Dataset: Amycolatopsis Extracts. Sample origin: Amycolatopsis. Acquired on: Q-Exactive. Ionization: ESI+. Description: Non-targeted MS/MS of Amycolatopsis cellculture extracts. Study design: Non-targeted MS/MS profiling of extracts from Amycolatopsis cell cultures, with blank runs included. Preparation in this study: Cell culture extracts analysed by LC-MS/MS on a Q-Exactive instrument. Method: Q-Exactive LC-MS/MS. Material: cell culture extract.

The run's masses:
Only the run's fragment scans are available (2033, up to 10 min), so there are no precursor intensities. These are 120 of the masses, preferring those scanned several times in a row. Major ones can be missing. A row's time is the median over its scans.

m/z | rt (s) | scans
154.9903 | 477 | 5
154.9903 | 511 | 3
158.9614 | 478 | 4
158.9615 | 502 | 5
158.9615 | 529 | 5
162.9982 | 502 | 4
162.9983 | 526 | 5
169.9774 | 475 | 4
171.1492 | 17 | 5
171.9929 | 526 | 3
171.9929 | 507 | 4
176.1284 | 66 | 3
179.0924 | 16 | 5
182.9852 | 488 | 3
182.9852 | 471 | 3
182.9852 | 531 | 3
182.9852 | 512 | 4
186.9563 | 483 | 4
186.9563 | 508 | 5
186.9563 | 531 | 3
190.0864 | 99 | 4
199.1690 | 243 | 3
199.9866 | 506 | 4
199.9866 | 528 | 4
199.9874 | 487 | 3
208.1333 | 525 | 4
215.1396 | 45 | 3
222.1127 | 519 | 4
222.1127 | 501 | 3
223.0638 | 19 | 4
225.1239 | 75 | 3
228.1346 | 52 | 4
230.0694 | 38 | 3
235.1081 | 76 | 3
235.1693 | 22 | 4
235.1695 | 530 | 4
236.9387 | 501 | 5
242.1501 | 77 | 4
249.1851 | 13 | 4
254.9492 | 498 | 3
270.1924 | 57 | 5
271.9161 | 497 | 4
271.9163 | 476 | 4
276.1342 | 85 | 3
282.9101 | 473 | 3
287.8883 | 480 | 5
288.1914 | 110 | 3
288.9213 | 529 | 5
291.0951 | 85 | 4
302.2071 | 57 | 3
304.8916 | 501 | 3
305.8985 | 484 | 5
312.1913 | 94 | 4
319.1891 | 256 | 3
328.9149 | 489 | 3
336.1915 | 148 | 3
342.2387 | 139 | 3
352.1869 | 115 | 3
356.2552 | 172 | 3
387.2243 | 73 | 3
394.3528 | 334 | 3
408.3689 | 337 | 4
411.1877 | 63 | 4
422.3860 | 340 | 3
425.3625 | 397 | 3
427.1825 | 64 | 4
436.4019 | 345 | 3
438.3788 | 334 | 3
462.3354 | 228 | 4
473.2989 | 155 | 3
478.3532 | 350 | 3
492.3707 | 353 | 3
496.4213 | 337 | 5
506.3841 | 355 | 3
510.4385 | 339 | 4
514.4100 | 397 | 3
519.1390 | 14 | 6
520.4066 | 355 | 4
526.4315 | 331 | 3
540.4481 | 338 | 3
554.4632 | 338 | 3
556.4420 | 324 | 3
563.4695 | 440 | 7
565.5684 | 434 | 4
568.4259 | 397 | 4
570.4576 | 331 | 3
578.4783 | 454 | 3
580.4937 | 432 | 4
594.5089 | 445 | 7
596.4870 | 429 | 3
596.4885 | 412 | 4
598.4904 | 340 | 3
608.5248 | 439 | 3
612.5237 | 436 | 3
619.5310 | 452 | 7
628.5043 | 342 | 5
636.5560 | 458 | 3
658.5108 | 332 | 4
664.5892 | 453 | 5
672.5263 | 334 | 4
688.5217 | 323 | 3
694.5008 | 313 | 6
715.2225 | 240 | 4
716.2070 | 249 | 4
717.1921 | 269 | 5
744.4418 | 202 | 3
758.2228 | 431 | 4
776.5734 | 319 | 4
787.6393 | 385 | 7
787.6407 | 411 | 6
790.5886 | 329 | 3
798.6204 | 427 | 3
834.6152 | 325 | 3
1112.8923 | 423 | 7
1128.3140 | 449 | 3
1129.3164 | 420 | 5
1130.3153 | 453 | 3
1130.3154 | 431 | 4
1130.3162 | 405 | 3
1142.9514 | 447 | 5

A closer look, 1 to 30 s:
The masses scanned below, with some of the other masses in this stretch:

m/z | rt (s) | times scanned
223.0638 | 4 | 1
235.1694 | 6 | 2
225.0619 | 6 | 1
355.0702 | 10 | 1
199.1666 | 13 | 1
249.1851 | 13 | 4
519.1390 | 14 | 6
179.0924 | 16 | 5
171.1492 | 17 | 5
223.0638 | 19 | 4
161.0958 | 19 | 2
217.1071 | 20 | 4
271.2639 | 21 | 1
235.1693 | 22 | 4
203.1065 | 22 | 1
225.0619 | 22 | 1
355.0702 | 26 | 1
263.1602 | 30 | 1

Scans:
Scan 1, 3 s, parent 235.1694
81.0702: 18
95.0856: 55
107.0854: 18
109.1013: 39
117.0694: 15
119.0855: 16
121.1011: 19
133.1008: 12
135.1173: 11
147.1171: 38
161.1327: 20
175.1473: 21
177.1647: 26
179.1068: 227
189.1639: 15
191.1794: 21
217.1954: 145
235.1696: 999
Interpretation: C15H23O2+; most likely C15H22O2 as [M+H]+. No structure assigned. Confidence 0.96.
Structure candidates for C15H22O2 [M+H]+, most likely first:
  3,5-Ditert-butyl-4-hydroxybenzaldehyde, CC(C)(C)c1cc(C=O)cc(C(C)(C)C)c1O (48%)
  3,5-Di-tert-butylsalicylaldehyde, CC(C)(C)c1cc(C=O)c(O)c(C(C)(C)C)c1 (7%)
  none of these (45%)
Peak formulas, by exact mass:
  81.0702 C6H9+
  95.0856 C7H11+
  107.0854 C8H11+
  109.1013 C8H13+
  117.0694 C9H9+
  119.0855 C9H11+
  121.1011 C9H13+
  133.1008 C10H13+
  135.1173 C10H15+
  147.1171 C11H15+ loss of C4H8O2
  161.1327 C12H17+ loss of C3H6O2
  175.1473 C13H19+ loss of C2H4O2
  177.1647 C13H21+ loss of C2H2O2
  179.1068 C11H15O2+ loss of C4H8
  189.1639 C14H21+ loss of CH2O2
  191.1794 C14H23+ loss of CO2
  235.1696 C15H23O2+ precursor

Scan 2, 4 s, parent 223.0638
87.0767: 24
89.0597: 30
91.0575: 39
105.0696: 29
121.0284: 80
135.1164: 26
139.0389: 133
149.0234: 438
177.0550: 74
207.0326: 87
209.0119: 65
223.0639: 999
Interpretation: Reads as calcium adduct ion (CaC10H15O3+). Confidence 0.57.

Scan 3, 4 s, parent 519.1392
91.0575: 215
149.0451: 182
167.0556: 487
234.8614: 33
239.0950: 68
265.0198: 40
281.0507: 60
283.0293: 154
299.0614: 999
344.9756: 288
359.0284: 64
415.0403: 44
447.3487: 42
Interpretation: Likely siloxane background ion. Confidence 0.95.

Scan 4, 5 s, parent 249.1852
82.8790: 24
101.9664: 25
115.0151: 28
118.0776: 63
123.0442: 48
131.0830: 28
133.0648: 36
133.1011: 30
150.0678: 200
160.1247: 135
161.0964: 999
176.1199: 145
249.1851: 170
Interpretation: The ion is C16H25O2+. Confidence 0.96.
Peak formulas, by exact mass:
  123.0442 C7H7O2+
  150.0678 C9H10O2+•
  160.1247 C12H16+•
  161.0964 C11H13O+ loss of C5H12O
  176.1199 C12H16O+•
  249.1851 C16H25O2+ precursor

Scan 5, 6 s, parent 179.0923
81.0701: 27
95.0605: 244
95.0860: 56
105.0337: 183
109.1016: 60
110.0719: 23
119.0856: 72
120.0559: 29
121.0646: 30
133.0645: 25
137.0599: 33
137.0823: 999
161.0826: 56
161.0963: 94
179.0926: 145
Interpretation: C8H11N4O+; most likely C8H10N4O as [M+H]+. No structure assigned. Confidence 0.88.
Peak formulas, by exact mass:
  95.0605 C5H7N2+ loss of C3H4N2O
  137.0823 C6H9N4+ loss of C2H2O
  161.0826 C8H9N4+ loss of H2O
  179.0926 C8H11N4O+ precursor

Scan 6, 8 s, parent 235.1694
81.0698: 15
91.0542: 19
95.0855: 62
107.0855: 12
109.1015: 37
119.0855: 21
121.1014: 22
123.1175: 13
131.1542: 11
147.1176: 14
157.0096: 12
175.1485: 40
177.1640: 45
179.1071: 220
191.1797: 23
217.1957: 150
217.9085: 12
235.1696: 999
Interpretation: C15H23O2+; most likely C15H22O2 as [M+H]+. No structure assigned. Confidence 0.95.
Structure candidates for C15H22O2 [M+H]+, most likely first:
  3,5-Ditert-butyl-4-hydroxybenzaldehyde, CC(C)(C)c1cc(C=O)cc(C(C)(C)C)c1O (48%)
  3,5-Di-tert-butylsalicylaldehyde, CC(C)(C)c1cc(C=O)c(O)c(C(C)(C)C)c1 (7%)
  none of these (45%)
Peak formulas, by exact mass:
  81.0698 C6H9+
  91.0542 C7H7+
  95.0855 C7H11+
  107.0855 C8H11+
  109.1015 C8H13+
  119.0855 C9H11+
  121.1014 C9H13+
  123.1175 C9H15+
  147.1176 C11H15+ loss of C4H8O2
  175.1485 C13H19+ loss of C2H4O2
  177.1640 C13H21+ loss of C2H2O2
  179.1071 C11H15O2+ loss of C4H8
  191.1797 C14H23+ loss of CO2
  235.1696 C15H23O2+ precursor

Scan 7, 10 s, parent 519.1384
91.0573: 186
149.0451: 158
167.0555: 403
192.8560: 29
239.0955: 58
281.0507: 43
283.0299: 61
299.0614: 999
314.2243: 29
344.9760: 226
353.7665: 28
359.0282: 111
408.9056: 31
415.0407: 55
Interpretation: Likely siloxane background ion. Confidence 0.95.

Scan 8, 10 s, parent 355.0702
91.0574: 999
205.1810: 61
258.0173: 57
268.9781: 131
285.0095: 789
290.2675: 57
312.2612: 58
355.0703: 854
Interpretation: Likely siloxane background ion. Confidence 0.95.

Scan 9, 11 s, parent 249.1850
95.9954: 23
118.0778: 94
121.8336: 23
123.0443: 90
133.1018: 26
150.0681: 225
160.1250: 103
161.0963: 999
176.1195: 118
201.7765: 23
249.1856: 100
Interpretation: C16H25O2+; most likely C16H24O2 as [M+H]+. No structure assigned. Confidence 0.84.
Peak formulas, by exact mass:
  123.0443 C7H7O2+
  150.0681 C9H10O2+•
  160.1250 C12H16+•
  161.0963 C11H13O+ loss of C5H12O
  176.1195 C12H16O+•
  249.1856 C16H25O2+ precursor

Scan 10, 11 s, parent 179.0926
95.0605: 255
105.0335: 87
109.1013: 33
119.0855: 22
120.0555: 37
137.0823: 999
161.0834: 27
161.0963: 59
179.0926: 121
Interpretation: The ion is C8H11N4O+. Confidence 1.00.
Peak formulas, by exact mass:
  95.0605 C5H7N2+ loss of C3H4N2O
  137.0823 C6H9N4+ loss of C2H2O
  179.0926 C8H11N4O+ precursor

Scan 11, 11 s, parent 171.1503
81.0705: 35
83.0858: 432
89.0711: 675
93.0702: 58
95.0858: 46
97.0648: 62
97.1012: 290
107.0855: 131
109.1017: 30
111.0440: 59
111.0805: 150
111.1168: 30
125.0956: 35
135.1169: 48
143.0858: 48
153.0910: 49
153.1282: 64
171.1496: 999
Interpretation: C9H19N2O+; most likely C9H18N2O as [M+H]+. No structure assigned. Confidence 0.89.
Peak formulas, by exact mass:
  81.0705 C6H9+ loss of C3H10N2O
  83.0858 C6H11+ loss of C3H8N2O
  89.0711 C3H9N2O+ loss of C6H10
  93.0702 C7H9+
  95.0858 C7H11+ loss of C2H8N2O
  97.0648 C6H9O+ loss of C3H10N2
  97.1012 C7H13+ loss of C2H6N2O
  107.0855 C8H11+
  109.1017 C8H13+ loss of CH6N2O
  111.0805 C7H11O+ loss of C2H8N2
  111.1168 C8H15+ loss of CH4N2O
  125.0956 C8H13O+ loss of CH6N2
  171.1496 C9H19N2O+ precursor

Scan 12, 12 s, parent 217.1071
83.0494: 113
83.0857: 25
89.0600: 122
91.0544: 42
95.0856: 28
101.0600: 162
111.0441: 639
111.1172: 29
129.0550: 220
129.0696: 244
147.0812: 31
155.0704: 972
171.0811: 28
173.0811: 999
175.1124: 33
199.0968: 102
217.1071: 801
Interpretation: [M+H]+ of C10H16O5; a weak lead is Lactone G (AA-DEG), O=C1CCCCC(=O)OCCOCCO1 or something close to it. Confidence 0.61.
Structure candidates for C10H16O5 [M+H]+, most likely first:
  Lactone G (AA-DEG), O=C1CCCCC(=O)OCCOCCO1 (38%)
  none of these (62%)
Peak formulas, by exact mass:
  83.0494 C5H7O+
  89.0600 C4H9O2+
  91.0544 C7H7+
  101.0600 C5H9O2+
  111.0441 C6H7O2+
  129.0550 C6H9O3+ loss of C4H8O2
  155.0704 C8H11O3+ loss of C2H6O2
  173.0811 C8H13O4+ loss of C2H4O
  199.0968 C10H15O4+ loss of H2O
  217.1071 C10H17O5+ precursor

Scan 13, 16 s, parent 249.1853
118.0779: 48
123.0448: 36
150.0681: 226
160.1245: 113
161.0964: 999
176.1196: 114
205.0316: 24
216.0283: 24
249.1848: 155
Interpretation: C16H25O2+; most likely C16H24O2 as [M+H]+. No structure assigned. Confidence 0.85.
Peak formulas, by exact mass:
  150.0681 C9H10O2+•
  160.1245 C12H16+•
  161.0964 C11H13O+ loss of C5H12O
  176.1196 C12H16O+•
  249.1848 C16H25O2+ precursor

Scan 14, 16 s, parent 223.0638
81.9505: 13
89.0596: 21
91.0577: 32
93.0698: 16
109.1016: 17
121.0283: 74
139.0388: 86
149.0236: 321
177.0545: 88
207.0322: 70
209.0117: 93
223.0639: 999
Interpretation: Reads as calcium adduct ion (CaC10H15O3+). Confidence 0.57.

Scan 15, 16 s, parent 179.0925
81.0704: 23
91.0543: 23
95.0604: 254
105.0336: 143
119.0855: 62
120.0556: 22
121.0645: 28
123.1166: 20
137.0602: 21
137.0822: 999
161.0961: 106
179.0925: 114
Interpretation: C8H11N4O+; most likely C8H10N4O as [M+H]+. No structure assigned. Confidence 0.88.
Peak formulas, by exact mass:
  95.0604 C5H7N2+ loss of C3H4N2O
  137.0822 C6H9N4+ loss of C2H2O
  179.0925 C8H11N4O+ precursor

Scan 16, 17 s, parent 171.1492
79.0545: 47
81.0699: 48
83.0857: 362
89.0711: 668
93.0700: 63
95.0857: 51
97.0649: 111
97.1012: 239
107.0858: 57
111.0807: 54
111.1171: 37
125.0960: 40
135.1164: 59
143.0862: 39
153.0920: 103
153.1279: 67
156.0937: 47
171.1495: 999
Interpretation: C9H19N2O+; most likely C9H18N2O as [M+H]+. No structure assigned. Confidence 0.87.
Structure candidates for C9H18N2O [M+H]+, most likely first:
  3-Cyclohexyl-1,1-dimethylurea, CN(C)C(=O)NC1CCCCC1 (24%)
  1-Cyclohexyl-3-ethylurea, CCNC(=O)NC1CCCCC1 (5%)
  none of these (71%)
Peak formulas, by exact mass:
  79.0545 C6H7+
  81.0699 C6H9+ loss of C3H10N2O
  83.0857 C6H11+ loss of C3H8N2O
  89.0711 C3H9N2O+ loss of C6H10
  93.0700 C7H9+
  95.0857 C7H11+ loss of C2H8N2O
  97.0649 C6H9O+ loss of C3H10N2
  97.1012 C7H13+ loss of C2H6N2O
  107.0858 C8H11+
  111.0807 C7H11O+ loss of C2H8N2
  111.1171 C8H15+ loss of CH4N2O
  125.0960 C8H13O+ loss of CH6N2
  171.1495 C9H19N2O+ precursor

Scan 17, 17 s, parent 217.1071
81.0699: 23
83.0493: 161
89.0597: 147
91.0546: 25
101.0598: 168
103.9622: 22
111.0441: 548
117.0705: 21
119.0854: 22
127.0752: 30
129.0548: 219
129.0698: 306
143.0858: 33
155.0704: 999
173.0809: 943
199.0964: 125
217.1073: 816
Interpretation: [M+H]+ of C10H16O5; a weak lead is Lactone G (AA-DEG), O=C1CCCCC(=O)OCCOCCO1 or something close to it. Confidence 0.61.
Structure candidates for C10H16O5 [M+H]+, most likely first:
  Lactone G (AA-DEG), O=C1CCCCC(=O)OCCOCCO1 (38%)
  none of these (62%)
Peak formulas, by exact mass:
  83.0493 C5H7O+
  89.0597 C4H9O2+
  101.0598 C5H9O2+
  111.0441 C6H7O2+
  129.0548 C6H9O3+ loss of C4H8O2
  155.0704 C8H11O3+ loss of C2H6O2
  173.0809 C8H13O4+ loss of C2H4O
  199.0964 C10H15O4+ loss of H2O
  217.1073 C10H17O5+ precursor

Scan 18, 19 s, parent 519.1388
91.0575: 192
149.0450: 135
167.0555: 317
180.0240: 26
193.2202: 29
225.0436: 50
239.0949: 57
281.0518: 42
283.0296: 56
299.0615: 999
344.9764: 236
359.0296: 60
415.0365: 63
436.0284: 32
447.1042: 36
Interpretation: Likely siloxane background ion. Confidence 0.95.

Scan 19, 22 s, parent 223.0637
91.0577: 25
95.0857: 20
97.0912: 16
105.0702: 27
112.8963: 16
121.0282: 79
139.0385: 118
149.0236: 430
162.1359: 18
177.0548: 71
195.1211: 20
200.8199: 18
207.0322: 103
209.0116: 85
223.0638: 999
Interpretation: Reads as calcium adduct ion (CaC10H15O3+). Confidence 0.57.

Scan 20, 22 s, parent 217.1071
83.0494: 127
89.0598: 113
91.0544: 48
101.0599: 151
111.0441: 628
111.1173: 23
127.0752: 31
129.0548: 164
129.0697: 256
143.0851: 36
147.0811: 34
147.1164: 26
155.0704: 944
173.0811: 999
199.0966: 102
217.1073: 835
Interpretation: [M+H]+ of C10H16O5; a weak lead is Lactone G (AA-DEG), O=C1CCCCC(=O)OCCOCCO1 or something close to it. Confidence 0.61.
Structure candidates for C10H16O5 [M+H]+, most likely first:
  Lactone G (AA-DEG), O=C1CCCCC(=O)OCCOCCO1 (38%)
  none of these (62%)
Peak formulas, by exact mass:
  83.0494 C5H7O+
  89.0598 C4H9O2+
  91.0544 C7H7+
  101.0599 C5H9O2+
  111.0441 C6H7O2+
  129.0548 C6H9O3+ loss of C4H8O2
  155.0704 C8H11O3+ loss of C2H6O2
  173.0811 C8H13O4+ loss of C2H4O
  199.0966 C10H15O4+ loss of H2O
  217.1073 C10H17O5+ precursor

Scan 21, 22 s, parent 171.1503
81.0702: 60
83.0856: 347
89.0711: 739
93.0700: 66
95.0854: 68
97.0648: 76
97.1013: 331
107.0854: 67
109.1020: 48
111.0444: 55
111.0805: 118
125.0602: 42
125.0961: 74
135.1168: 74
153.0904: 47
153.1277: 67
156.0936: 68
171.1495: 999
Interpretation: C9H19N2O+; most likely C9H18N2O as [M+H]+. No structure assigned. Confidence 0.89.
Peak formulas, by exact mass:
  81.0702 C6H9+ loss of C3H10N2O
  83.0856 C6H11+ loss of C3H8N2O
  89.0711 C3H9N2O+ loss of C6H10
  93.0700 C7H9+
  95.0854 C7H11+ loss of C2H8N2O
  97.0648 C6H9O+ loss of C3H10N2
  97.1013 C7H13+ loss of C2H6N2O
  107.0854 C8H11+
  109.1020 C8H13+ loss of CH6N2O
  111.0805 C7H11O+ loss of C2H8N2
  125.0961 C8H13O+ loss of CH6N2
  171.1495 C9H19N2O+ precursor

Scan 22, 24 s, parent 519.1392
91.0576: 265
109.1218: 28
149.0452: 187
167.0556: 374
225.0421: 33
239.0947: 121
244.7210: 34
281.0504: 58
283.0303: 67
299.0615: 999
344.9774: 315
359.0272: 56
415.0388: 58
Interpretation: Likely siloxane background ion. Confidence 0.95.

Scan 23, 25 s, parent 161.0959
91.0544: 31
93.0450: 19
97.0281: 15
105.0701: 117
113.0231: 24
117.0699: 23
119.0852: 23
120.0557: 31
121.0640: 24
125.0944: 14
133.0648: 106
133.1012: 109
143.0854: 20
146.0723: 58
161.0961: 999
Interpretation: The ion is C11H13O+. Confidence 1.00.
Peak formulas, by exact mass:
  91.0544 C7H7+ loss of C4H6O
  105.0701 C8H9+ loss of C3H4O
  117.0699 C9H9+ loss of C2H4O
  119.0852 C9H11+ loss of C2H2O
  121.0640 C8H9O+ loss of C3H4
  133.0648 C9H9O+ loss of C2H4
  133.1012 C10H13+ loss of CO
  143.0854 C11H11+ loss of H2O
  146.0723 C10H10O+•
  161.0961 C11H13O+ precursor

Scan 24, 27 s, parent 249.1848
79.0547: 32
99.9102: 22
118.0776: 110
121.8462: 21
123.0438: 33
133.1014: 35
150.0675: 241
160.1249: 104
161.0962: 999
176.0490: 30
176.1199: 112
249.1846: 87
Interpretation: The ion is C16H25O2+. Confidence 0.96.
Peak formulas, by exact mass:
  118.0776 C9H10+•
  150.0675 C9H10O2+•
  160.1249 C12H16+•
  161.0962 C11H13O+ loss of C5H12O
  176.1199 C12H16O+•
  249.1846 C16H25O2+ precursor

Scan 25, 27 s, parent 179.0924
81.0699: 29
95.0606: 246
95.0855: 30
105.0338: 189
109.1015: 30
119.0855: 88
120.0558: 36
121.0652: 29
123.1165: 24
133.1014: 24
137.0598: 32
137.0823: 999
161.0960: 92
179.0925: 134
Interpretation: C8H11N4O+; most likely C8H10N4O as [M+H]+. No structure assigned. This scan alone may not settle the call. Confidence 0.81.
Peak formulas, by exact mass:
  95.0606 C5H7N2+ loss of C3H4N2O
  137.0823 C6H9N4+ loss of C2H2O
  179.0925 C8H11N4O+ precursor

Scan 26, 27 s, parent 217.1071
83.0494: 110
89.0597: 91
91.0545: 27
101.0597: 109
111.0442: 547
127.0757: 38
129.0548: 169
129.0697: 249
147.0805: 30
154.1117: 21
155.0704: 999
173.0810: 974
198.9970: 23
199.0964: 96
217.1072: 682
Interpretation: [M+H]+ of C10H16O5; a weak lead is Lactone G (AA-DEG), O=C1CCCCC(=O)OCCOCCO1 or something close to it. Confidence 0.61.
Structure candidates for C10H16O5 [M+H]+, most likely first:
  Lactone G (AA-DEG), O=C1CCCCC(=O)OCCOCCO1 (38%)
  none of these (62%)
Peak formulas, by exact mass:
  83.0494 C5H7O+
  89.0597 C4H9O2+
  101.0597 C5H9O2+
  111.0442 C6H7O2+
  129.0548 C6H9O3+ loss of C4H8O2
  155.0704 C8H11O3+ loss of C2H6O2
  173.0810 C8H13O4+ loss of C2H4O
  199.0964 C10H15O4+ loss of H2O
  217.1072 C10H17O5+ precursor

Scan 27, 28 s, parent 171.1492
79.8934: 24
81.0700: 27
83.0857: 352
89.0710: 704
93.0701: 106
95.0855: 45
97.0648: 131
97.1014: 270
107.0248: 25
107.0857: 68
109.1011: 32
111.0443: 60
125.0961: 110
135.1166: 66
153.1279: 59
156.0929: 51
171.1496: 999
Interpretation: C9H19N2O+; most likely C9H18N2O as [M+H]+. No structure assigned. Confidence 0.88.
Structure candidates for C9H18N2O [M+H]+, most likely first:
  3-Cyclohexyl-1,1-dimethylurea, CN(C)C(=O)NC1CCCCC1 (24%)
  1-Cyclohexyl-3-ethylurea, CCNC(=O)NC1CCCCC1 (5%)
  none of these (71%)
Peak formulas, by exact mass:
  83.0857 C6H11+ loss of C3H8N2O
  89.0710 C3H9N2O+ loss of C6H10
  93.0701 C7H9+
  95.0855 C7H11+ loss of C2H8N2O
  97.0648 C6H9O+ loss of C3H10N2
  97.1014 C7H13+ loss of C2H6N2O
  107.0857 C8H11+
  109.1011 C8H13+ loss of CH6N2O
  125.0961 C8H13O+ loss of CH6N2
  171.1496 C9H19N2O+ precursor

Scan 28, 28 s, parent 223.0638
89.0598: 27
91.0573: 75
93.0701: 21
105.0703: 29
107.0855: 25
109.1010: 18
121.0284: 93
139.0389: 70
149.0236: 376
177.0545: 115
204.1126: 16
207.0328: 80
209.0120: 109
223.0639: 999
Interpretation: Reads as calcium adduct ion (CaC10H15O3+). Confidence 0.57.

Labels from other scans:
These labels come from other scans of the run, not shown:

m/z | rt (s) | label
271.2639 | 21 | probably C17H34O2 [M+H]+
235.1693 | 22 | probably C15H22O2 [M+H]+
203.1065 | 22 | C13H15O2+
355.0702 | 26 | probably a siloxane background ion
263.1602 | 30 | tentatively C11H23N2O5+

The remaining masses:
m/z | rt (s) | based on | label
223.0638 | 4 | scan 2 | probably a calcium adduct ion
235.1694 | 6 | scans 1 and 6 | probably C15H22O2 [M+H]+
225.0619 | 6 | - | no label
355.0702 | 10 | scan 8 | probably a siloxane background ion
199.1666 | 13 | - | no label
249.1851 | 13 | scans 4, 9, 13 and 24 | probably C16H24O2 [M+H]+
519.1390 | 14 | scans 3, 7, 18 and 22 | probably a siloxane background ion
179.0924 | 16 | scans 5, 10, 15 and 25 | probably C8H10N4O [M+H]+
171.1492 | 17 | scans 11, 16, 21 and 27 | probably C9H18N2O [M+H]+
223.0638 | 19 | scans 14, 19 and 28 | probably a calcium adduct ion
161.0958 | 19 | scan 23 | C11H13O+
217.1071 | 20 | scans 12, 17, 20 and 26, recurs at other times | tentatively Lactone G (AA-DEG) or an isomer, C10H16O5 [M+H]+, usually a lab contaminant (perhaps background, or a peak's tail)
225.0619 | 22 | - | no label